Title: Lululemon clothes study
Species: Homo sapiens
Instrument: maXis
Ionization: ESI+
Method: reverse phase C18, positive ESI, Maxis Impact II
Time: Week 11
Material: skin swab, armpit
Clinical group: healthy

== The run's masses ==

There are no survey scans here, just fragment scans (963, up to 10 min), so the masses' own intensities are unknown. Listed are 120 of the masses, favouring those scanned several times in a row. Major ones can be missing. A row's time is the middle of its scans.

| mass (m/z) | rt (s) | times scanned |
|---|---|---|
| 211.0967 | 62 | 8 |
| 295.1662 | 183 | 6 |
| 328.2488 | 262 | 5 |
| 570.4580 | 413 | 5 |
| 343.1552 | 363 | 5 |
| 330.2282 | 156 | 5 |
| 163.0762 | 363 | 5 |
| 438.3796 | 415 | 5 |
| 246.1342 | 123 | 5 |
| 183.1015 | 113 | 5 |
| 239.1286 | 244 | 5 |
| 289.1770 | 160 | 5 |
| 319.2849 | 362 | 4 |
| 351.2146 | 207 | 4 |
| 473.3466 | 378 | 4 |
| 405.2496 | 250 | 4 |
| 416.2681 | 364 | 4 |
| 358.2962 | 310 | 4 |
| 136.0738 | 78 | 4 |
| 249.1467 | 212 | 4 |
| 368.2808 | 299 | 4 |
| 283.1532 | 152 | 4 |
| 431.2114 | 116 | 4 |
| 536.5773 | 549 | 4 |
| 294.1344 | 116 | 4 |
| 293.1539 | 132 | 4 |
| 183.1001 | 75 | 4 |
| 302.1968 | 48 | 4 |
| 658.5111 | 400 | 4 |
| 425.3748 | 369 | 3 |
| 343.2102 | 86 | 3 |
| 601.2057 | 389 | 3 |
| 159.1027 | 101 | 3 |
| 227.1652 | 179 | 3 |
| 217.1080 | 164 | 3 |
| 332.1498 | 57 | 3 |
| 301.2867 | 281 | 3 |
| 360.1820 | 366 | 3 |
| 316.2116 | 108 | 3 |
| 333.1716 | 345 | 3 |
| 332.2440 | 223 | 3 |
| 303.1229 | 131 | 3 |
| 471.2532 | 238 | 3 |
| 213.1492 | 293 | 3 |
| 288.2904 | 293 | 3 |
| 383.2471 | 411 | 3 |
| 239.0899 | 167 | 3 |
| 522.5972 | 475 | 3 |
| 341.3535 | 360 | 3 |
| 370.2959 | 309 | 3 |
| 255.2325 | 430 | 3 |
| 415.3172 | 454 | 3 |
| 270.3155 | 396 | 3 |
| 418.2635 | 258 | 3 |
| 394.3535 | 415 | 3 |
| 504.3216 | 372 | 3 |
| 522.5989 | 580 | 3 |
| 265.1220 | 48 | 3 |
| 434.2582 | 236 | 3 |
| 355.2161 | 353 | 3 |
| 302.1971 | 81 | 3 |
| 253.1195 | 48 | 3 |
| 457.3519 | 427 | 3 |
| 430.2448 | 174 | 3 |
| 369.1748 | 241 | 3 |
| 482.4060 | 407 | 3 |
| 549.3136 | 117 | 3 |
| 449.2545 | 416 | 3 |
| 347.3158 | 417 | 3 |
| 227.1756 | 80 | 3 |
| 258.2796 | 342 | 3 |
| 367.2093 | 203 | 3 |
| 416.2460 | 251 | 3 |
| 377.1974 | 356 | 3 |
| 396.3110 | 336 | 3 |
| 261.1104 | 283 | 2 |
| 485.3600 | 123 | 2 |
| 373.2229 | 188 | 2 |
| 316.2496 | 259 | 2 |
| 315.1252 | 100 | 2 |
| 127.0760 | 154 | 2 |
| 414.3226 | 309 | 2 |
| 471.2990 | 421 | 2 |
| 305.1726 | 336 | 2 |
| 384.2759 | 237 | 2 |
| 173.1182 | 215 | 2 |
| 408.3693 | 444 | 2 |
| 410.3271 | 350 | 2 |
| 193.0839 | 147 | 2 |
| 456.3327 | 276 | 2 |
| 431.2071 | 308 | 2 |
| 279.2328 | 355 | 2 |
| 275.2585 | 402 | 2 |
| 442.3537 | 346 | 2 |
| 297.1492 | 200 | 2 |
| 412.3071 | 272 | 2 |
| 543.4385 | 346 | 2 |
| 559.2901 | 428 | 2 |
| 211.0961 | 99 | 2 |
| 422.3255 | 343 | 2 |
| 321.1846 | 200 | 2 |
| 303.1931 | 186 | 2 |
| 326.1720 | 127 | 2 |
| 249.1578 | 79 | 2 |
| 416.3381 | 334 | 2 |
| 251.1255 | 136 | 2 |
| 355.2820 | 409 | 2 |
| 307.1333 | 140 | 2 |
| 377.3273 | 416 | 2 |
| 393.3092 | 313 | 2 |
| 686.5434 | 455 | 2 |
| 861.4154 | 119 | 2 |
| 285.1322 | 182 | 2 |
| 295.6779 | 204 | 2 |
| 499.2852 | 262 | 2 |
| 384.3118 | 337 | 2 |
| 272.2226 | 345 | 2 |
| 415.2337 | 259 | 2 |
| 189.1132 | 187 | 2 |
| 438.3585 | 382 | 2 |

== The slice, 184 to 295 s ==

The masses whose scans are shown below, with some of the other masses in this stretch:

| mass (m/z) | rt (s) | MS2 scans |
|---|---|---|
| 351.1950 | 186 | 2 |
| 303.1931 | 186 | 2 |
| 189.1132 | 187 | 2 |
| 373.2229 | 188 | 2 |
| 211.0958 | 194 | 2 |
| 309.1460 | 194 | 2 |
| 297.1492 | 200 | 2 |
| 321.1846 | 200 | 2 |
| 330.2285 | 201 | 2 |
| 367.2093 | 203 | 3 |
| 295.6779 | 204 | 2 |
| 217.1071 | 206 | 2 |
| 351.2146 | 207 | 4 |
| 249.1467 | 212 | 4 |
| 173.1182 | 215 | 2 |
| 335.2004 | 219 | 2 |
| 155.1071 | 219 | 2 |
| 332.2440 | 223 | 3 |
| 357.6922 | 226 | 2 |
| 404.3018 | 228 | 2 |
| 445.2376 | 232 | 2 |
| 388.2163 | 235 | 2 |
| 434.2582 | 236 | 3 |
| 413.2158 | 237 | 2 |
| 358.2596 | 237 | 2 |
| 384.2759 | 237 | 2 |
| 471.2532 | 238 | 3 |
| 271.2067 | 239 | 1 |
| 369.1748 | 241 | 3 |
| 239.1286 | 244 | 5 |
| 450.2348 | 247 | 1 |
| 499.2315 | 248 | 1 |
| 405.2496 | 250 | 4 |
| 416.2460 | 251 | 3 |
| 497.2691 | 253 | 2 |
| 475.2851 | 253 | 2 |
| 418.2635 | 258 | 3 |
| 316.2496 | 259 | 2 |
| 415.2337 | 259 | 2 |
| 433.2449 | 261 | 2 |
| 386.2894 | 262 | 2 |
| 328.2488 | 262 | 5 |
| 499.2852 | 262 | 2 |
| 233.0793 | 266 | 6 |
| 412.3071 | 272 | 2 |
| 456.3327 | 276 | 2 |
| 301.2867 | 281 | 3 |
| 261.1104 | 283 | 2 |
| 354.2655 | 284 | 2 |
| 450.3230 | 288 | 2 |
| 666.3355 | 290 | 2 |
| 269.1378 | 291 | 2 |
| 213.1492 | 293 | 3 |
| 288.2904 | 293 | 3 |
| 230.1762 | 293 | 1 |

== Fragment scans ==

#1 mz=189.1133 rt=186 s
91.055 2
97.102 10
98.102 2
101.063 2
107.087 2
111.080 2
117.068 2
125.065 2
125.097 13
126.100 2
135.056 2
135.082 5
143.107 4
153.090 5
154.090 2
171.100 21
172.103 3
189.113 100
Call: Formula C9H16O4, ion [M+H]+. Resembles Azelaic acid (C(CCCCCC(=O)O)CC(=O)O) but not peak for peak; possibly an isomer. Lipid shorthand: FA 9:1;O2. Class: Lipids and lipid-like molecules > Fatty Acyls.
Annotated peaks: m/z 91.055 C7H7+ | m/z 97.102 C7H13+ | m/z 107.087 C8H11+ | m/z 111.080 C7H11O+ | m/z 125.097 C8H13O+ | m/z 135.082 C9H11O+ | m/z 143.107 C8H15O2+ | m/z 153.090 C9H13O2+ | m/z 171.100 C9H15O3+ | m/z 189.113 precursor

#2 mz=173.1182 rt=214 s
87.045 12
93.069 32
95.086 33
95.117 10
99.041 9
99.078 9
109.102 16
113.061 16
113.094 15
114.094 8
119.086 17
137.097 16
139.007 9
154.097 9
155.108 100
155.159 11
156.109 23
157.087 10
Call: Likely formula C9H16O3 ([M+H]+, ion C9H17O3+). Estimated probability 0.92.
Possible structures for C9H16O3 [M+H]+ (probability): 0.19 4-oxononanoic acid, CCCCCC(=O)CCC(=O)O | 0.06 6-(2-hydroxybutyl)oxan-2-one, CCC(O)CC1CCCC(=O)O1 | 0.75 other
Annotated peaks: m/z 87.045 C4H7O2+ | m/z 93.069 C7H9+ | m/z 95.086 C7H11+ | m/z 109.102 C8H13+ | m/z 113.061 C6H9O2+ | m/z 113.094 C7H13O+ | m/z 119.086 C9H11+ | m/z 137.097 C9H13O+ | m/z 155.108 C9H15O2+ | m/z 157.087 C8H13O3+

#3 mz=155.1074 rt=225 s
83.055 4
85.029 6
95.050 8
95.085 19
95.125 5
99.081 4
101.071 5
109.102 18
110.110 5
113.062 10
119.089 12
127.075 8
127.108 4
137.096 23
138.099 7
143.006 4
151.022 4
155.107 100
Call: Likely formula C9H14O2 ([M+H]+, ion C9H15O2+). Estimated probability 0.93. Class: Lactones.
Possible structures for C9H14O2 [M+H]+ (probability): 0.33 Octahydrocoumarin, trans-(-)-, O=C1CCC2CCCCC2O1 | 0.18 5-pent-1-enyloxolan-2-one, CCCC=CC1CCC(=O)O1 | 0.05 5-(3-methylbut-1-enyl)oxolan-2-one, CC(C)C=CC1CCC(=O)O1 | 0.03 5-(2,2-dimethylcyclopropyl)oxolan-2-one, CC1(C)CC1C1CCC(=O)O1 | 0.41 other
Annotated peaks: m/z 85.029 C4H5O2+ | m/z 95.050 C6H7O+ | m/z 95.085 C7H11+ | m/z 99.081 C6H11O+ | m/z 109.102 C8H13+ | m/z 127.075 C7H11O2+ | m/z 137.096 C9H13O+ | m/z 155.107 precursor

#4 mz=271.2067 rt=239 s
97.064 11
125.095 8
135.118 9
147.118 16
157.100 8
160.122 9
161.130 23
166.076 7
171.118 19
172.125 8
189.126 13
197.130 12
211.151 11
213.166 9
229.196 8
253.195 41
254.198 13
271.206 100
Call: Composition C19H27O+; not identified further. Estimated probability 0.94.
Annotated peaks: m/z 97.064 C6H9O+ | m/z 125.095 C8H13O+ | m/z 135.118 C10H15+ | m/z 147.118 C11H15+ | m/z 157.100 C12H13+ | m/z 171.118 C13H15+ | m/z 189.126 C13H17O+ | m/z 197.130 C15H17+ | m/z 213.166 C16H21+ | m/z 229.196 C17H25+ | m/z 253.195 C19H25+ | m/z 271.206 precursor

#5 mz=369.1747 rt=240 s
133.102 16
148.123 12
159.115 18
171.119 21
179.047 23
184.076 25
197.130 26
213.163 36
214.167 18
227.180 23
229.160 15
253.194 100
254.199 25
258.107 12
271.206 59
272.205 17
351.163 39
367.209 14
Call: Best ion formula, uncertain: C19H29O5S+.

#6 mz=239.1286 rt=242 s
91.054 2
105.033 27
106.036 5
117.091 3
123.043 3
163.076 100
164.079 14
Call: Likely formula C13H18O4 ([M+H]+, ion C13H19O4+). Estimated probability 0.99. Class: Benzene and substituted derivatives.
Annotated peaks: m/z 105.033 C7H5O+ | m/z 163.076 C10H11O2+

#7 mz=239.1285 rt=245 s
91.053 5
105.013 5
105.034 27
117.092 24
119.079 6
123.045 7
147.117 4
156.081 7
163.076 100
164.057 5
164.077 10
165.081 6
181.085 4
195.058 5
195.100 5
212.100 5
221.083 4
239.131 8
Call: Likely formula C13H18O4 ([M+H]+, ion C13H19O4+). Estimated probability 0.94. Class: Benzene and substituted derivatives.
Annotated peaks: m/z 91.053 C7H7+ | m/z 105.034 C7H5O+ | m/z 117.092 C6H13O2+ | m/z 123.045 C7H7O2+ | m/z 147.117 C11H15+ | m/z 163.076 C10H11O2+ | m/z 181.085 C10H13O3+ | m/z 195.100 C11H15O3+

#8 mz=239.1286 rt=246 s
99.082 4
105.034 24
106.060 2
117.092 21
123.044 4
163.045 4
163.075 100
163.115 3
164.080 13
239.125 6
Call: Likely formula C13H18O4 ([M+H]+, ion C13H19O4+). Estimated probability 0.96. Class: Benzene and substituted derivatives.
Annotated peaks: m/z 99.082 C6H11O+ | m/z 105.034 C7H5O+ | m/z 117.092 C6H13O2+ | m/z 123.044 C7H7O2+ | m/z 163.075 C10H11O2+ | m/z 239.125 precursor

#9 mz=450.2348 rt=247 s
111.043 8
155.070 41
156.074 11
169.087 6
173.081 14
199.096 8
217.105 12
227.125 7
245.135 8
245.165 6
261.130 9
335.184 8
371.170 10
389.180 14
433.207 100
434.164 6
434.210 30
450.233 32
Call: Likely formula C20H32O10 ([M+NH4]+, ion C20H36NO10+). Estimated probability 0.89. Class: Carboxylic acids and derivatives. A better scan would help confirm this.
Possible structures for C20H32O10 [M+NH4]+ (probability): 0.40 1,4,7,14,17,20-hexaoxacyclohexacosane-8,13,21,26-tetrone, O=C1CCCCC(=O)OCCOCCOC(=O)CCCCC(=O)OCCOCCO1 | 0.60 other
Annotated peaks: m/z 111.043 C6H7O2+ | m/z 155.070 C8H11O3+ | m/z 169.087 C9H13O3+ | m/z 173.081 C8H13O4+ | m/z 199.096 C10H15O4+ | m/z 217.105 C10H17O5+ | m/z 245.135 C19H17+ | m/z 335.184 C19H27O5+ | m/z 371.170 C18H27O8+ | m/z 389.180 C18H29O9+ | m/z 433.207 C20H33O10+ | m/z 450.233 precursor

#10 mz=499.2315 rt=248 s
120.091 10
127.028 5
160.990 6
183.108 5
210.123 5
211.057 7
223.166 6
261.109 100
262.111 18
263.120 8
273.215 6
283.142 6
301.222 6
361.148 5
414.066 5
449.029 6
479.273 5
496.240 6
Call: Elutes with scan 6, and together they fit one molecule, C13H18O4, as [M+H]+ there and [2M+Na]+ here. The ion is then C26H36NaO8+.
Annotated peaks: m/z 223.166 C12H24NaO2+ | m/z 261.109 C13H18NaO4+ | m/z 283.142 C11H23O8+ | m/z 361.148 C23H21O4+

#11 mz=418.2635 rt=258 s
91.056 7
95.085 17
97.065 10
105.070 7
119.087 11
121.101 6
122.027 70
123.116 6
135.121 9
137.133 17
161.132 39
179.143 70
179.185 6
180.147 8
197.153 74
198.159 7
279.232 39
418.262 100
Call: Likely formula C21H39NO5S ([M+H]+, ion C21H40NO5S+). Estimated probability 0.91.
Annotated peaks: m/z 91.056 C7H7+ | m/z 95.085 C7H11+ | m/z 97.065 C6H9O+ | m/z 105.070 C8H9+ | m/z 119.087 C9H11+ | m/z 121.101 C9H13+ | m/z 122.027 C3H8NO2S+ | m/z 123.116 C9H15+ | m/z 137.133 C10H17+ | m/z 161.132 C12H17+ | m/z 179.143 C12H19O+ | m/z 197.153 C12H21O2+ | m/z 279.232 C18H31O2+ | m/z 418.262 precursor

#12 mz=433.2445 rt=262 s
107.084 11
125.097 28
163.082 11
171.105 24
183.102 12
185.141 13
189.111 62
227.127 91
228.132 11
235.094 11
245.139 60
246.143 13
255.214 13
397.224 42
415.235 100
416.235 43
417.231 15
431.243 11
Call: Best ion formula, uncertain: C21H37O9+.
Annotated peaks: m/z 107.084 C8H11+ | m/z 125.097 C8H13O+ | m/z 183.102 C10H15O3+ | m/z 189.111 C9H17O4+ | m/z 227.127 C12H19O4+ | m/z 235.094 C13H15O4+ | m/z 245.139 C12H21O5+ | m/z 397.224 C21H33O7+ | m/z 415.235 C21H35O8+

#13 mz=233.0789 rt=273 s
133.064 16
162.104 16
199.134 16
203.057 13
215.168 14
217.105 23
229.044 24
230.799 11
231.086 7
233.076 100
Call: Best ion formula, uncertain: C11H14NaO4+. This ion alone may not settle the call.

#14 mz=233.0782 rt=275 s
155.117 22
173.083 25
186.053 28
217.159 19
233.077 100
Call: Best ion formula, uncertain: C11H14NaO4+. This ion alone may not settle the call.

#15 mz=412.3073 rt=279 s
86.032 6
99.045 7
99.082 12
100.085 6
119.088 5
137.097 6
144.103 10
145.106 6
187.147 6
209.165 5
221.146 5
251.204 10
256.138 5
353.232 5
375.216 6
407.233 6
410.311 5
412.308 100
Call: Best ion formula, uncertain: C23H42NO5+.

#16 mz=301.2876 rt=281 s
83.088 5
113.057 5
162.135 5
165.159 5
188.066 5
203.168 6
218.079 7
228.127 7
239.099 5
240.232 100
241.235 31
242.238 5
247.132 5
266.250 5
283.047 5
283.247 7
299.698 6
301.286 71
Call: Likely formula C17H36N2O2 ([M+H]+, ion C17H37N2O2+). A better scan would help confirm this. Estimated probability 0.87.
Possible structures for C17H36N2O2 [M+H]+ (probability): 0.40 lauramidopropyl dimethylamine oxide, CCCCCCCCCCCC(=O)NCCC[N+](C)(C)[O-] | 0.60 other
Annotated peaks: m/z 240.232 C15H30NO+ | m/z 266.250 C17H32NO+ | m/z 301.286 precursor

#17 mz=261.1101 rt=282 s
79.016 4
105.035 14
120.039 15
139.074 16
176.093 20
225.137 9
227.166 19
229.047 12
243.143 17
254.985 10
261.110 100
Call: Best ion formula, uncertain: C13H18NaO4+. This ion alone may not settle the call.

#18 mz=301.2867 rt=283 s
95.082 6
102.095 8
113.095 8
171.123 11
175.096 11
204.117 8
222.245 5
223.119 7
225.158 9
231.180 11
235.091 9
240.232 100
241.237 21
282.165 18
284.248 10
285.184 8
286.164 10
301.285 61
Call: Likely formula C17H36N2O2 ([M+H]+, ion C17H37N2O2+). A better scan would help confirm this. Estimated probability 0.90.
Possible structures for C17H36N2O2 [M+H]+ (probability): 0.45 lauramidopropyl dimethylamine oxide, CCCCCCCCCCCC(=O)NCCC[N+](C)(C)[O-] | 0.55 other
Annotated peaks: m/z 113.095 C7H13O+ | m/z 240.232 C15H30NO+ | m/z 301.285 precursor

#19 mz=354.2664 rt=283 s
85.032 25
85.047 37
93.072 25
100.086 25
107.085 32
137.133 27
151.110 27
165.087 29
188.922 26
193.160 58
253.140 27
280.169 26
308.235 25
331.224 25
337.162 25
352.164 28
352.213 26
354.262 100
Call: Best ion formula, uncertain: C20H36NO4+. A better scan would help confirm this.

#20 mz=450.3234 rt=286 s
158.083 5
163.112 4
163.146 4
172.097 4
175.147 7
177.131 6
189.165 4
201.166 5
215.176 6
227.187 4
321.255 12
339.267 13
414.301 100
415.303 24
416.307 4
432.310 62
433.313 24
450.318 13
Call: Level 3: C26H43NO5 | [M+H]+ | Glycoursodeoxycholic acid or isomer | CC(CCC(=O)NCC(=O)O)C1CCC2C3C(O)CC4CC(O)CCC4(C)C3CCC12C. (Lipids and lipid-like molecules / Steroids and steroid derivatives).
Annotated peaks: m/z 158.083 C7H12NO3+ | m/z 163.112 C11H15O+ | m/z 175.147 C13H19+ | m/z 189.165 C14H21+ | m/z 201.166 C15H21+ | m/z 321.255 C24H33+ | m/z 339.267 C24H35O+ | m/z 414.301 C26H40NO3+ | m/z 432.310 C26H42NO4+ | m/z 450.318 precursor

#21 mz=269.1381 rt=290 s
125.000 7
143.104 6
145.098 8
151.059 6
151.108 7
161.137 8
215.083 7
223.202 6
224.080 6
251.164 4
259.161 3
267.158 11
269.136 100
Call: Composition C12H22NaO5+; not identified further. This ion alone may not settle the call.

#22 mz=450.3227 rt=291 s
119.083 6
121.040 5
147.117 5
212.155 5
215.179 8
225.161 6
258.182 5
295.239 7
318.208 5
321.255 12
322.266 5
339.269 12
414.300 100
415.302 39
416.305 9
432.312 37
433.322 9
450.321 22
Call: [M+H]+ of C26H43NO5: Glycoursodeoxycholic acid, CC(CCC(=O)NCC(=O)O)C1CCC2C3C(O)CC4CC(O)CCC4(C)C3CCC12C, or an isomer much like it. Estimated probability 0.95. Class: Steroids and steroid derivatives.
Annotated peaks: m/z 147.117 C11H15+ | m/z 215.179 C16H23+ | m/z 225.161 C17H21+ | m/z 318.208 C19H28NO3+ | m/z 321.255 C24H33+ | m/z 339.269 C24H35O+ | m/z 414.300 C26H40NO3+ | m/z 432.312 C26H42NO4+ | m/z 450.321 precursor

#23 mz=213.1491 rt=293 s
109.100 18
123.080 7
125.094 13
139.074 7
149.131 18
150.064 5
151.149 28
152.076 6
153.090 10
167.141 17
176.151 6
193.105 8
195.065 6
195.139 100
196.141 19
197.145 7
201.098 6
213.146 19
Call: Composition C12H21O3+; not identified further. Estimated probability 1.00.
Annotated peaks: m/z 109.100 C8H13+ | m/z 123.080 C8H11O+ | m/z 125.094 C8H13O+ | m/z 139.074 C8H11O2+ | m/z 149.131 C11H17+ | m/z 151.149 C11H19+ | m/z 153.090 C9H13O2+ | m/z 167.141 C11H19O+ | m/z 195.139 C12H19O2+

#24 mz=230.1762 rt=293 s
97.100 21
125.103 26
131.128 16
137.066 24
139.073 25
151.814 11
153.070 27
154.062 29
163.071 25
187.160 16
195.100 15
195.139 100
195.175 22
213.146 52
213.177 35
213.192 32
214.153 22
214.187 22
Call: Composition C12H24NO3+; not identified further. Much of the strong signal is not assigned to this ion.

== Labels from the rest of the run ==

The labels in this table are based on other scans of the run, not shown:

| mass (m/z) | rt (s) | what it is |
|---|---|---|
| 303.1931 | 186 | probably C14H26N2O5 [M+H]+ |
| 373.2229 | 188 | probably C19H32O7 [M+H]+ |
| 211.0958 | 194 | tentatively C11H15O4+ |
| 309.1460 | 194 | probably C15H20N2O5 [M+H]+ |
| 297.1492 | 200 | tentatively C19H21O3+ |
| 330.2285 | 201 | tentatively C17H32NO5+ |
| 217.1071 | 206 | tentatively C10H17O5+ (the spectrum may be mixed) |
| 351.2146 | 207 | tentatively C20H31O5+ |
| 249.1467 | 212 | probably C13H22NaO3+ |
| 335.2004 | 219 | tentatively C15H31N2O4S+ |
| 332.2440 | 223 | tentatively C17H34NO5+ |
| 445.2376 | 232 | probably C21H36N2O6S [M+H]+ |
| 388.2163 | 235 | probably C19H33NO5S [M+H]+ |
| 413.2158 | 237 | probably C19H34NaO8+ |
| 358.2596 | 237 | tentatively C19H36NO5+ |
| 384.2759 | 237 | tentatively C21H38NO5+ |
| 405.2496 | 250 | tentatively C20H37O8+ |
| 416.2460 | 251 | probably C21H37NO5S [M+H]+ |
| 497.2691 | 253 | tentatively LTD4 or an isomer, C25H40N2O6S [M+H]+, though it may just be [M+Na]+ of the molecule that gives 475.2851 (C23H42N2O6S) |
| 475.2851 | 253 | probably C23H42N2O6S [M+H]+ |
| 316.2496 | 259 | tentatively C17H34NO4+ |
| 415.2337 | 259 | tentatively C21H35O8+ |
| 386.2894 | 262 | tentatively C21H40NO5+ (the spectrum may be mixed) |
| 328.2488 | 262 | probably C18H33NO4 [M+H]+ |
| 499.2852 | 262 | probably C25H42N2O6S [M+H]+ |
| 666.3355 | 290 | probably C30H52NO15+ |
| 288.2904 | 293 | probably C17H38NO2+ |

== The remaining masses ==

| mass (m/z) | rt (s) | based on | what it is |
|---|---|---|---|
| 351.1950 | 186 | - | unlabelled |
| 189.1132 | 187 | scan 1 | tentatively Azelaic acid or an isomer, C9H16O4 [M+H]+ |
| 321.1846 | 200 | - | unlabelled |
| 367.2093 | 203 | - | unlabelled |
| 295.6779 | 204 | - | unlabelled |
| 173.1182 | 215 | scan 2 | probably C9H16O3 [M+H]+ |
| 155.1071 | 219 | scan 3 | probably C9H14O2 [M+H]+ |
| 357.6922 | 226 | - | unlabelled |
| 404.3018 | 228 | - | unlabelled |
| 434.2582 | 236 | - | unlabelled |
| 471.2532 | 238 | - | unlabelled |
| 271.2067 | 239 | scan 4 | C19H27O+ |
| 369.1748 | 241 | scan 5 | tentatively C19H29O5S+ |
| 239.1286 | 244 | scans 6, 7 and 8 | probably C13H18O4 [M+H]+ |
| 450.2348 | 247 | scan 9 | probably C20H32O10 [M+NH4]+ |
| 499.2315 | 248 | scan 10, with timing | probably [2M+Na]+ of the molecule that gives 239.1286 (C13H18O4) |
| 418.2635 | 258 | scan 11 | probably C21H39NO5S [M+H]+ |
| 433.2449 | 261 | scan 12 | tentatively C21H37O9+ |
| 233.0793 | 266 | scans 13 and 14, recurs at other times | tentatively C11H14NaO4+ (perhaps background, or a peak's tail) |
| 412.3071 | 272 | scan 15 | tentatively C23H42NO5+ |
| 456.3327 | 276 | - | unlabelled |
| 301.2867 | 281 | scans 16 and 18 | probably C17H36N2O2 [M+H]+ |
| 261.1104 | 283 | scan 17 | tentatively C13H18NaO4+ |
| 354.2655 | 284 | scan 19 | tentatively C20H36NO4+ |
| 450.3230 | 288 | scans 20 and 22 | Glycoursodeoxycholic acid or an isomer, C26H43NO5 [M+H]+ |
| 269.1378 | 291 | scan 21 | probably C12H22NaO5+ |
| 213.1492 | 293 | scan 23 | C12H21O3+ |
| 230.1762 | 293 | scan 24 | probably C12H24NO3+ (the spectrum may be mixed) |

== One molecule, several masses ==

- At 244 s, 2 masses probably come from one molecule, C13H18O4: 239.1286 [M+H]+ and 499.2315 [2M+Na]+.